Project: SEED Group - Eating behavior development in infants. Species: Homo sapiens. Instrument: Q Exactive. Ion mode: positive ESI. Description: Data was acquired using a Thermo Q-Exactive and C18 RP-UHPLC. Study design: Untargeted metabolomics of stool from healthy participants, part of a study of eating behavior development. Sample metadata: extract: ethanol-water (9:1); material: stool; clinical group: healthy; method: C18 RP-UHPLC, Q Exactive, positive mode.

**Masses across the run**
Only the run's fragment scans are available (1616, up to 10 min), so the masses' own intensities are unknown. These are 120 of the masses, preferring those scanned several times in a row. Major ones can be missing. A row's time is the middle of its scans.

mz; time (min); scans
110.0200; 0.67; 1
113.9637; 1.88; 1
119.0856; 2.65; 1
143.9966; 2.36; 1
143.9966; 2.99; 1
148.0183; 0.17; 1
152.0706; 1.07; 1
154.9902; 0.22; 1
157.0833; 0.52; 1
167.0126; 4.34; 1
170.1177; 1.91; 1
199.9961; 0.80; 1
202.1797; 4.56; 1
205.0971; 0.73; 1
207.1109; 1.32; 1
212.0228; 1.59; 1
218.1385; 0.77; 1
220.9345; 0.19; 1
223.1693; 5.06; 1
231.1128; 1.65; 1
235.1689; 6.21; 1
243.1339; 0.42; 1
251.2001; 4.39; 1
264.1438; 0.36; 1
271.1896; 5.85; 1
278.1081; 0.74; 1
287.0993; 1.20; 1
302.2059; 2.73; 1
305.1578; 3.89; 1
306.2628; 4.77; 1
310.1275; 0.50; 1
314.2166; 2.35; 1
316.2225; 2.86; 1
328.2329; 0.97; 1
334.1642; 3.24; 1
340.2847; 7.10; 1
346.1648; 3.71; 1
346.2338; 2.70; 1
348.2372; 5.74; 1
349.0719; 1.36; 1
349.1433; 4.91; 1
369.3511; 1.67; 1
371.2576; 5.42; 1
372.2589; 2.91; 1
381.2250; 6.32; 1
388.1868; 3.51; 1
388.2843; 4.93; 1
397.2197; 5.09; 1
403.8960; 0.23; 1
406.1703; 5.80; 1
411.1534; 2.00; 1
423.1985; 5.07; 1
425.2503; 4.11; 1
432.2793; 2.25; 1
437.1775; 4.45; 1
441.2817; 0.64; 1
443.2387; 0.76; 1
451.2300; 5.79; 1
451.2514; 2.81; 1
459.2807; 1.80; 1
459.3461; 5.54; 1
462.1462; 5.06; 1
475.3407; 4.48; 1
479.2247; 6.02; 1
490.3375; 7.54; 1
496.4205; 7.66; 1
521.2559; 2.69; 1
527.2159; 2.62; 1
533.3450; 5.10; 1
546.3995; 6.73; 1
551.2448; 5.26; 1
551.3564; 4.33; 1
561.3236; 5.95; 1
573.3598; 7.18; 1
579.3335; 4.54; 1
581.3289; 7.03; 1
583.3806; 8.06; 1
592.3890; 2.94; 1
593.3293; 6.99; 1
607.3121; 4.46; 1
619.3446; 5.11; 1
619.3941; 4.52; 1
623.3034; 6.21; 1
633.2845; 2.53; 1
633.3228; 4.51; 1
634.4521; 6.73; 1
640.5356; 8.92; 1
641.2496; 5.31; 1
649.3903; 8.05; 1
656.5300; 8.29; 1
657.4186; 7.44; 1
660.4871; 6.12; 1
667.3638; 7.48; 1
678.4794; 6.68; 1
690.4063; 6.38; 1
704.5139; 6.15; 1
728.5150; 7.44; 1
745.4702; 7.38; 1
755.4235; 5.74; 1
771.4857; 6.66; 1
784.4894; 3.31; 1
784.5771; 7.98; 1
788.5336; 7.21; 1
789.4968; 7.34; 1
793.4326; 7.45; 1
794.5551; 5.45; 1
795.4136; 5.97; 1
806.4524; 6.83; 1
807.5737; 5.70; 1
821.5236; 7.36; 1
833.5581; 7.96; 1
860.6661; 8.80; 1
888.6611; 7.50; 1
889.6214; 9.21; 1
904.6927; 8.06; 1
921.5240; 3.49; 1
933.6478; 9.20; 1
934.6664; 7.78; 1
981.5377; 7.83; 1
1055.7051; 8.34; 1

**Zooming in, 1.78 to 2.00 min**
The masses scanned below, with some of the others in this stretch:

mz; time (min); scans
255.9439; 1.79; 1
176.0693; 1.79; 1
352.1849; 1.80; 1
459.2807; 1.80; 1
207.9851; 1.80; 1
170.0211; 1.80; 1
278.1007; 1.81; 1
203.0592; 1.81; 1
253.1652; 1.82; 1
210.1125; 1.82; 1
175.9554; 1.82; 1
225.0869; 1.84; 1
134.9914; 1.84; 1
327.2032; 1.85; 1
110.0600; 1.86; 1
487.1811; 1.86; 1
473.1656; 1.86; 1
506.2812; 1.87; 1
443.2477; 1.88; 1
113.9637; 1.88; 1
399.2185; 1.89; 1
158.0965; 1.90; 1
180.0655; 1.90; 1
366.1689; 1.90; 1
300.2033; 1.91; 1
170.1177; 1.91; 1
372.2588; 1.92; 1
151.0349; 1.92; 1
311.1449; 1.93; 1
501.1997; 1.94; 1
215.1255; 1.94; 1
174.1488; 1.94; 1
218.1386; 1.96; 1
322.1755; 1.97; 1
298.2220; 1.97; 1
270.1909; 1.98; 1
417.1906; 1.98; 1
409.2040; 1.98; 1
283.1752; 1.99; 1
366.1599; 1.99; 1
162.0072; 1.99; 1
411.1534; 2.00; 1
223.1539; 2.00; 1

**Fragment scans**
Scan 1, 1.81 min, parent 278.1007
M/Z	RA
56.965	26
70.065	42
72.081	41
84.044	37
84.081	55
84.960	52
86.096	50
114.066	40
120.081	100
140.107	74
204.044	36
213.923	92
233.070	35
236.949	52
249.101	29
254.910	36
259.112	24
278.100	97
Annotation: Small ions: 140.107 C8H14NO+, 120.081 C8H10N+, 114.066 C4H8N3O+, 86.096 C5H12N+, 84.081 C5H10N+, 84.044 C4H6NO+, 72.081 C4H10N+, 70.065 C4H8N+. Possible markers: 120.081 (phenylalanine immonium), 86.096 (leucine or isoleucine immonium), 84.081 (lysine or pipecolate immonium). No confident formula. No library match.

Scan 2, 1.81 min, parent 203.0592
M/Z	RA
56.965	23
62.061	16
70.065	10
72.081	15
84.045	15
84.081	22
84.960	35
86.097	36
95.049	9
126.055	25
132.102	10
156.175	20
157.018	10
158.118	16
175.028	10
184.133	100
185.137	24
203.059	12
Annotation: Small ions: 126.055 C6H8NO2+, 86.097 C5H12N+, 84.081 C5H10N+, 84.045 C4H6NO+, 72.081 C4H10N+, 70.065 C4H8N+, 62.061 C2H8NO+. Possible markers: 86.097 (leucine or isoleucine immonium), 84.081 (lysine or pipecolate immonium), 84.045 (glutamate or glutamine fragment). No confident formula. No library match.

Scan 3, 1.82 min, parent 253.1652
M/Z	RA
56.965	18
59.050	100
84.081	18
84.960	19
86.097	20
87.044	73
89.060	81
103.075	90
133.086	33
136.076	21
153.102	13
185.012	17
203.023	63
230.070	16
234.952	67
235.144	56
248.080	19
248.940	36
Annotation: Small ions: 153.102 C8H13N2O+, 136.076 C8H10NO+, 103.075 C5H11O2+, 89.060 C4H9O2+, 86.097 C5H12N+, 84.081 C5H10N+, 59.050 C3H7O+. Possible markers: 136.076 (tyrosine immonium), 89.060 (polyethylene glycol unit), 86.097 (leucine or isoleucine immonium). No confident formula. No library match.

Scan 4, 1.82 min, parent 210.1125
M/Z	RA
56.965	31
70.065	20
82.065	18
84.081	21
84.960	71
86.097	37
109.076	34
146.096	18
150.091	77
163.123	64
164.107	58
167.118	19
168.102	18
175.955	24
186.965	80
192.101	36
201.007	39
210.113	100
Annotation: C11H16NO3+; most likely C11H15NO3 as [M+H]+. No structure assigned. This scan alone may not settle the call.
Ranked candidates for C11H15NO3 [M+H]+:
21% 2-(2-formylpyrrol-1-yl)-3-methylpentanoic acid, CCC(C)C(C(=O)O)n1cccc1C=O
9% 3-methyl-2-(2-oxo-3H-azepin-1-yl)butanoic acid, CC(C)C(C(=O)O)N1C=CC=CCC1=O
70% not listed
Peak assignments:
m/z 70.065 C4H8N+
m/z 82.065 C5H8N+
m/z 84.081 C5H10N+
m/z 86.097 C5H12N+
m/z 146.096 C10H12N+
m/z 150.091 C9H12NO+
m/z 164.107 C10H14NO+
m/z 168.102 C9H14NO2+
m/z 192.101 C11H14NO2+
m/z 210.113 C11H16NO3+ (precursor)

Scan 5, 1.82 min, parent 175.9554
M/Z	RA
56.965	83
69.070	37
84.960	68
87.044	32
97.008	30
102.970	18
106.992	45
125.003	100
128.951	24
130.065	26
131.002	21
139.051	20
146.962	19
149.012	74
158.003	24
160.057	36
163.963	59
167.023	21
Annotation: No confident formula. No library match.

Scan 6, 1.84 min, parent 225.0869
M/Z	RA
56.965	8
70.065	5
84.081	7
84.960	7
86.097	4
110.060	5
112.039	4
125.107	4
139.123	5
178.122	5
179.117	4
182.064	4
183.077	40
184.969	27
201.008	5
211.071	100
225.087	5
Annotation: C10H13N2O4+; most likely C10H12N2O4 as [M+H]+. No structure assigned.
Peak assignments:
m/z 70.065 C4H8N+
m/z 84.081 C5H10N+
m/z 110.060 C6H8NO+
m/z 112.039 C5H6NO2+
m/z 125.107 C7H13N2+
m/z 183.077 C8H11N2O3+
m/z 211.071 C9H11N2O4+
m/z 225.087 C10H13N2O4+ (precursor)

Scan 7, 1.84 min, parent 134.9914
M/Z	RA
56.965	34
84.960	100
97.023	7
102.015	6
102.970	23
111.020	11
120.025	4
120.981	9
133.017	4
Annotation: Reads as inorganic or metal-containing ion. This scan alone may not settle the call.

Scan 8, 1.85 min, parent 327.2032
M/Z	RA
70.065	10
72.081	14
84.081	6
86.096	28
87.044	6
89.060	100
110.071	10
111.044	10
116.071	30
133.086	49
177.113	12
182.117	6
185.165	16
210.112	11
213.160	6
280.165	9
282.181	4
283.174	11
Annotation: Small ions: 116.071 C5H10NO2+, 89.060 C4H9O2+, 87.044 C4H7O2+, 86.096 C5H12N+, 84.081 C5H10N+, 72.081 C4H10N+, 70.065 C4H8N+. Possible markers: 89.060 (polyethylene glycol unit), 86.096 (leucine or isoleucine immonium). No confident formula. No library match.

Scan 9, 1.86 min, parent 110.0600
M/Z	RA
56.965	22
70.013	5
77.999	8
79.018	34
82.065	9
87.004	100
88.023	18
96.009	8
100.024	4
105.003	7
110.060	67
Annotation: The ion is C6H8NO+. May be an in-source fragment. Much of the strong signal is not assigned to this ion.

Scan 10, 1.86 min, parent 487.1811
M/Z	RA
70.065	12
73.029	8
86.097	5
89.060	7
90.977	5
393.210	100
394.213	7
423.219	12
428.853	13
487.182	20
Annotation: Small ions: 89.060 C4H9O2+, 86.097 C5H12N+, 73.029 C3H5O2+, 70.065 C4H8N+. No confident formula. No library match.

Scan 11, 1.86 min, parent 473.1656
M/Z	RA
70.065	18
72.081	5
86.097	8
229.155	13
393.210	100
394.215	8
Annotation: Mass differences fit SO3 to 393.210. Small ions: 86.097 C5H12N+, 72.081 C4H10N+, 70.065 C4H8N+. Possible markers: 70.065 (proline immonium). No confident formula. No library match.

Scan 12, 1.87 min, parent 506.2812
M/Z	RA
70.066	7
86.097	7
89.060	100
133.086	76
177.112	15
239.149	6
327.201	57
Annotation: C20H44NO13+; most likely C20H40O13 as [M+NH4]+. No structure assigned. Likely class: Organooxygen compounds.
Ranked candidates for C20H40O13 [M+NH4]+:
20% OCCOCCOCCOCCOCCOCCOCCOC1OC(CO)C(O)C(O)C1O (in silico)
80% not listed
Peak assignments:
m/z 89.060 C4H9O2+
m/z 177.112 C8H17O4+
m/z 239.149 C10H23O6+
m/z 327.201 C14H31O8+

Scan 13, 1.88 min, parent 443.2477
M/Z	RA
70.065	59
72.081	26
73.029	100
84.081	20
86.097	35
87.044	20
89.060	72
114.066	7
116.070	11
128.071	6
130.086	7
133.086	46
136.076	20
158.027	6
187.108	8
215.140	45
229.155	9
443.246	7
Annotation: C20H35N4O7+; most likely C20H34N4O7 as [M+H]+. No structure assigned. This scan alone may not settle the call.
Peak assignments:
m/z 70.065 C4H8N+
m/z 72.081 C4H10N+
m/z 73.029 C3H5O2+
m/z 84.081 C5H10N+
m/z 86.097 C5H12N+
m/z 87.044 C4H7O2+
m/z 89.060 C4H9O2+
m/z 114.066 C4H8N3O+
m/z 116.070 C5H10NO2+
m/z 128.071 C6H10NO2+
m/z 130.086 C6H12NO2+
m/z 136.076 C8H10NO+
m/z 187.108 C8H15N2O3+
m/z 215.140 C10H19N2O3+
m/z 229.155 C11H21N2O3+
m/z 443.246 C20H35N4O7+ (precursor)

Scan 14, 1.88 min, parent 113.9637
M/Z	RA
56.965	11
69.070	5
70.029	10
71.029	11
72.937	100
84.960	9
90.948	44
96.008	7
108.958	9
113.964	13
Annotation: Reads as iron adduct ion (FeC2H4NO+).

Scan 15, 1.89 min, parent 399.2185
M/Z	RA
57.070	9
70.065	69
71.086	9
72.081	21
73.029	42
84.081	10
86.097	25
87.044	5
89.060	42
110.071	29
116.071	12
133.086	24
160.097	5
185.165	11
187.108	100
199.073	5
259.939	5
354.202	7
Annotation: Small ions: 160.097 C7H14NO3+, 116.071 C5H10NO2+, 89.060 C4H9O2+, 87.044 C4H7O2+, 86.097 C5H12N+, 84.081 C5H10N+, 73.029 C3H5O2+, 72.081 C4H10N+, 71.086 C5H11+, 70.065 C4H8N+, 57.070 C4H9+. Possible markers: 89.060 (polyethylene glycol unit), 86.097 (leucine or isoleucine immonium), 70.065 (proline immonium). No confident formula. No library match.

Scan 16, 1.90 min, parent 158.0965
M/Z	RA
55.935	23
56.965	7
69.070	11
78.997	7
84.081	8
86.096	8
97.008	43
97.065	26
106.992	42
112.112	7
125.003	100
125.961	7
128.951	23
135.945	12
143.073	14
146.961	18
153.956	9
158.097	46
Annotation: Tentative composition C11H12N+. May be an in-source fragment. Much of the strong signal is not assigned to this ion.

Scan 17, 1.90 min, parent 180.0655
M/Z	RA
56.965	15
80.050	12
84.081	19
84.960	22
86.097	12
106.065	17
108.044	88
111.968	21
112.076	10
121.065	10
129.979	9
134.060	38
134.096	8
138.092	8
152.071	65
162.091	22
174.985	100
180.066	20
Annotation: Tentative composition C9H10NO3+.
Peak assignments:
m/z 80.050 C5H6N+
m/z 106.065 C7H8N+
m/z 108.044 C6H6NO+
m/z 121.065 C8H9O+
m/z 134.060 C8H8NO+
m/z 152.071 C8H10NO2+
m/z 180.066 C9H10NO3+ (precursor)

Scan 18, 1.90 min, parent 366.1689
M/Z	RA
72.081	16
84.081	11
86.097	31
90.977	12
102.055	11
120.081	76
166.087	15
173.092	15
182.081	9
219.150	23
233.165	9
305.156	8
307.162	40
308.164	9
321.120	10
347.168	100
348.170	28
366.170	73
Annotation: Tentative composition C14H28N3O6S+. Another ion of the same compound would help confirm this.
Peak assignments:
m/z 72.081 C4H10N+
m/z 84.081 C5H10N+
m/z 86.097 C5H12N+
m/z 102.055 C4H8NO2+
m/z 120.081 C8H10N+
m/z 166.087 C9H12NO2+
m/z 173.092 C7H13N2O3+
m/z 182.081 C9H12NO3+
m/z 219.150 C13H19N2O+
m/z 366.170 C14H28N3O6S+ (precursor)

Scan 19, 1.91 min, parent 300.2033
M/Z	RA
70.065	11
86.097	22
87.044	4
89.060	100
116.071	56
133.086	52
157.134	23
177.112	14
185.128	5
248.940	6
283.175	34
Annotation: The ion is C12H30NO7+. Likely class: Organooxygen compounds.
Peak assignments:
m/z 87.044 C4H7O2+
m/z 89.060 C4H9O2+
m/z 283.175 C12H27O7+

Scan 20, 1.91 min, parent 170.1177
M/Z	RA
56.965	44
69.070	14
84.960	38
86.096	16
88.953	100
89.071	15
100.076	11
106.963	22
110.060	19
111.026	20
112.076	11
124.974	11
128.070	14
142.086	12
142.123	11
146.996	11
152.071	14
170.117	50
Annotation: C9H16NO2+; most likely C9H15NO2 as [M+H]+. No structure assigned. Much of the strong signal is not assigned to this ion.

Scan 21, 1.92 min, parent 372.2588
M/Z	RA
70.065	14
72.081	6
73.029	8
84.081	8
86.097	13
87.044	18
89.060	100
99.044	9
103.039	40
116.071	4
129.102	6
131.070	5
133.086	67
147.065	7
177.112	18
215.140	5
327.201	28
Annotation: C16H38NO8+; most likely C16H34O8 as [M+NH4]+. No structure assigned.
Ranked candidates for C16H34O8 [M+NH4]+:
13% CCOCCOCCOCCOCCOCCOCCOCCO
87% not listed
Peak assignments:
m/z 73.029 C3H5O2+
m/z 87.044 C4H7O2+
m/z 89.060 C4H9O2+
m/z 99.044 C5H7O2+
m/z 103.039 C4H7O3+
m/z 131.070 C6H11O3+
m/z 147.065 C6H11O4+
m/z 177.112 C8H17O4+
m/z 327.201 C14H31O8+

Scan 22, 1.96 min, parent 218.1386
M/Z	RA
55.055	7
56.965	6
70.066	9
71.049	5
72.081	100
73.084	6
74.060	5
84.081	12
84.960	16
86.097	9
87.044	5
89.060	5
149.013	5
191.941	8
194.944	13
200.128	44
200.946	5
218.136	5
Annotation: The ion is C10H20NO4+. Likely class: Carboxylic acids and derivatives.
Peak assignments:
m/z 55.055 C4H7+
m/z 70.066 C4H8N+
m/z 71.049 C4H7O+
m/z 72.081 C4H10N+
m/z 74.060 C3H8NO+
m/z 84.081 C5H10N+
m/z 86.097 C5H12N+
m/z 87.044 C4H7O2+
m/z 89.060 C4H9O2+
m/z 200.128 C10H18NO3+
m/z 218.136 C10H20NO4+ (precursor)

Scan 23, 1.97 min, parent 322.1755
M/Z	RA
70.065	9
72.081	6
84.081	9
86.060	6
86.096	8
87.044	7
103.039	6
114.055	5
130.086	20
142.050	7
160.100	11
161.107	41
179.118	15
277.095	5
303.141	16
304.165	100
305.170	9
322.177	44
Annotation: Formula C16H23N3O4 ([M+H]+), rings plus double bonds: 7. No structure assigned.
Peak assignments:
m/z 70.065 C4H8N+
m/z 72.081 C4H10N+
m/z 84.081 C5H10N+
m/z 86.060 C4H8NO+
m/z 86.096 C5H12N+
m/z 87.044 C4H7O2+
m/z 103.039 C4H7O3+
m/z 114.055 C5H8NO2+
m/z 130.086 C6H12NO2+
m/z 142.050 C6H8NO3+
m/z 160.100 C10H12N2+•
m/z 161.107 C10H13N2+
m/z 179.118 C10H15N2O+
m/z 304.165 C16H22N3O3+
m/z 322.177 C16H24N3O4+ (precursor)

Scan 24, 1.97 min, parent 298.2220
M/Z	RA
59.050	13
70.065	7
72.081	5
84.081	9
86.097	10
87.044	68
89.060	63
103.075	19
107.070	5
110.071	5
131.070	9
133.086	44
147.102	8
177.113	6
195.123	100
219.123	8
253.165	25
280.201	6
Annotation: Tentative composition C13H32NO6+.
Peak assignments:
m/z 59.050 C3H7O+
m/z 87.044 C4H7O2+
m/z 89.060 C4H9O2+
m/z 103.075 C5H11O2+
m/z 107.070 C4H11O3+
m/z 131.070 C6H11O3+
m/z 147.102 C7H15O3+
m/z 195.123 C8H19O5+
m/z 253.165 C11H25O6+

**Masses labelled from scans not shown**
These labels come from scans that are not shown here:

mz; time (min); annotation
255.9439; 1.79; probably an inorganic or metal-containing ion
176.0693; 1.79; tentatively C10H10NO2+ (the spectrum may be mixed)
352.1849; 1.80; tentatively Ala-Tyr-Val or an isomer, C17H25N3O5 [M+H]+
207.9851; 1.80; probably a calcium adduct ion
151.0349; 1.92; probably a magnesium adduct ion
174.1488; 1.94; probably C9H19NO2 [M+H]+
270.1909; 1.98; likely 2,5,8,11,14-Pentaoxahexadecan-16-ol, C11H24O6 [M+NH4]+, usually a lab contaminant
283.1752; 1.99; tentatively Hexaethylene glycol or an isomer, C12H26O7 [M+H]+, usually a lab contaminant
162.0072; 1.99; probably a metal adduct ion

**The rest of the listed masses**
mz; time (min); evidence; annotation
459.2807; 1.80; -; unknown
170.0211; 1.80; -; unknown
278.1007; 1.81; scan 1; unknown
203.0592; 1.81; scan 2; unknown
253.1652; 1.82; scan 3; unknown
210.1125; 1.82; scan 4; probably C11H15NO3 [M+H]+
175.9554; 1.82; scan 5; unknown
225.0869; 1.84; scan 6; probably C10H12N2O4 [M+H]+
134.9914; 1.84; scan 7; probably an inorganic or metal-containing ion
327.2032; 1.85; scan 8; unknown
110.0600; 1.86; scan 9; probably C6H8NO+ (the spectrum may be mixed)
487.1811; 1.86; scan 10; unknown
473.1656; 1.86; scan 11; unknown
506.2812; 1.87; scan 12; probably C20H40O13 [M+NH4]+
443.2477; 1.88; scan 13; probably C20H34N4O7 [M+H]+
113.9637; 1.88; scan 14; probably an iron adduct ion
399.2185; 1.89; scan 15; unknown
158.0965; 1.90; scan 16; tentatively C11H12N+ (the spectrum may be mixed)
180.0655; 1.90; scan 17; tentatively C9H10NO3+
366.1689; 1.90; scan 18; tentatively C14H28N3O6S+
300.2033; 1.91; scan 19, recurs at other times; C12H30NO7+ (perhaps background, or a peak's tail)
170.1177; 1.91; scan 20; probably C9H15NO2 [M+H]+ (the spectrum may be mixed)
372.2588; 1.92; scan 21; probably C16H34O8 [M+NH4]+
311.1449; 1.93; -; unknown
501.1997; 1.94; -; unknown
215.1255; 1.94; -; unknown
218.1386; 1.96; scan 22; C10H20NO4+
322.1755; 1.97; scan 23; probably C16H23N3O4 [M+H]+
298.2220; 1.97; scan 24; tentatively C13H32NO6+
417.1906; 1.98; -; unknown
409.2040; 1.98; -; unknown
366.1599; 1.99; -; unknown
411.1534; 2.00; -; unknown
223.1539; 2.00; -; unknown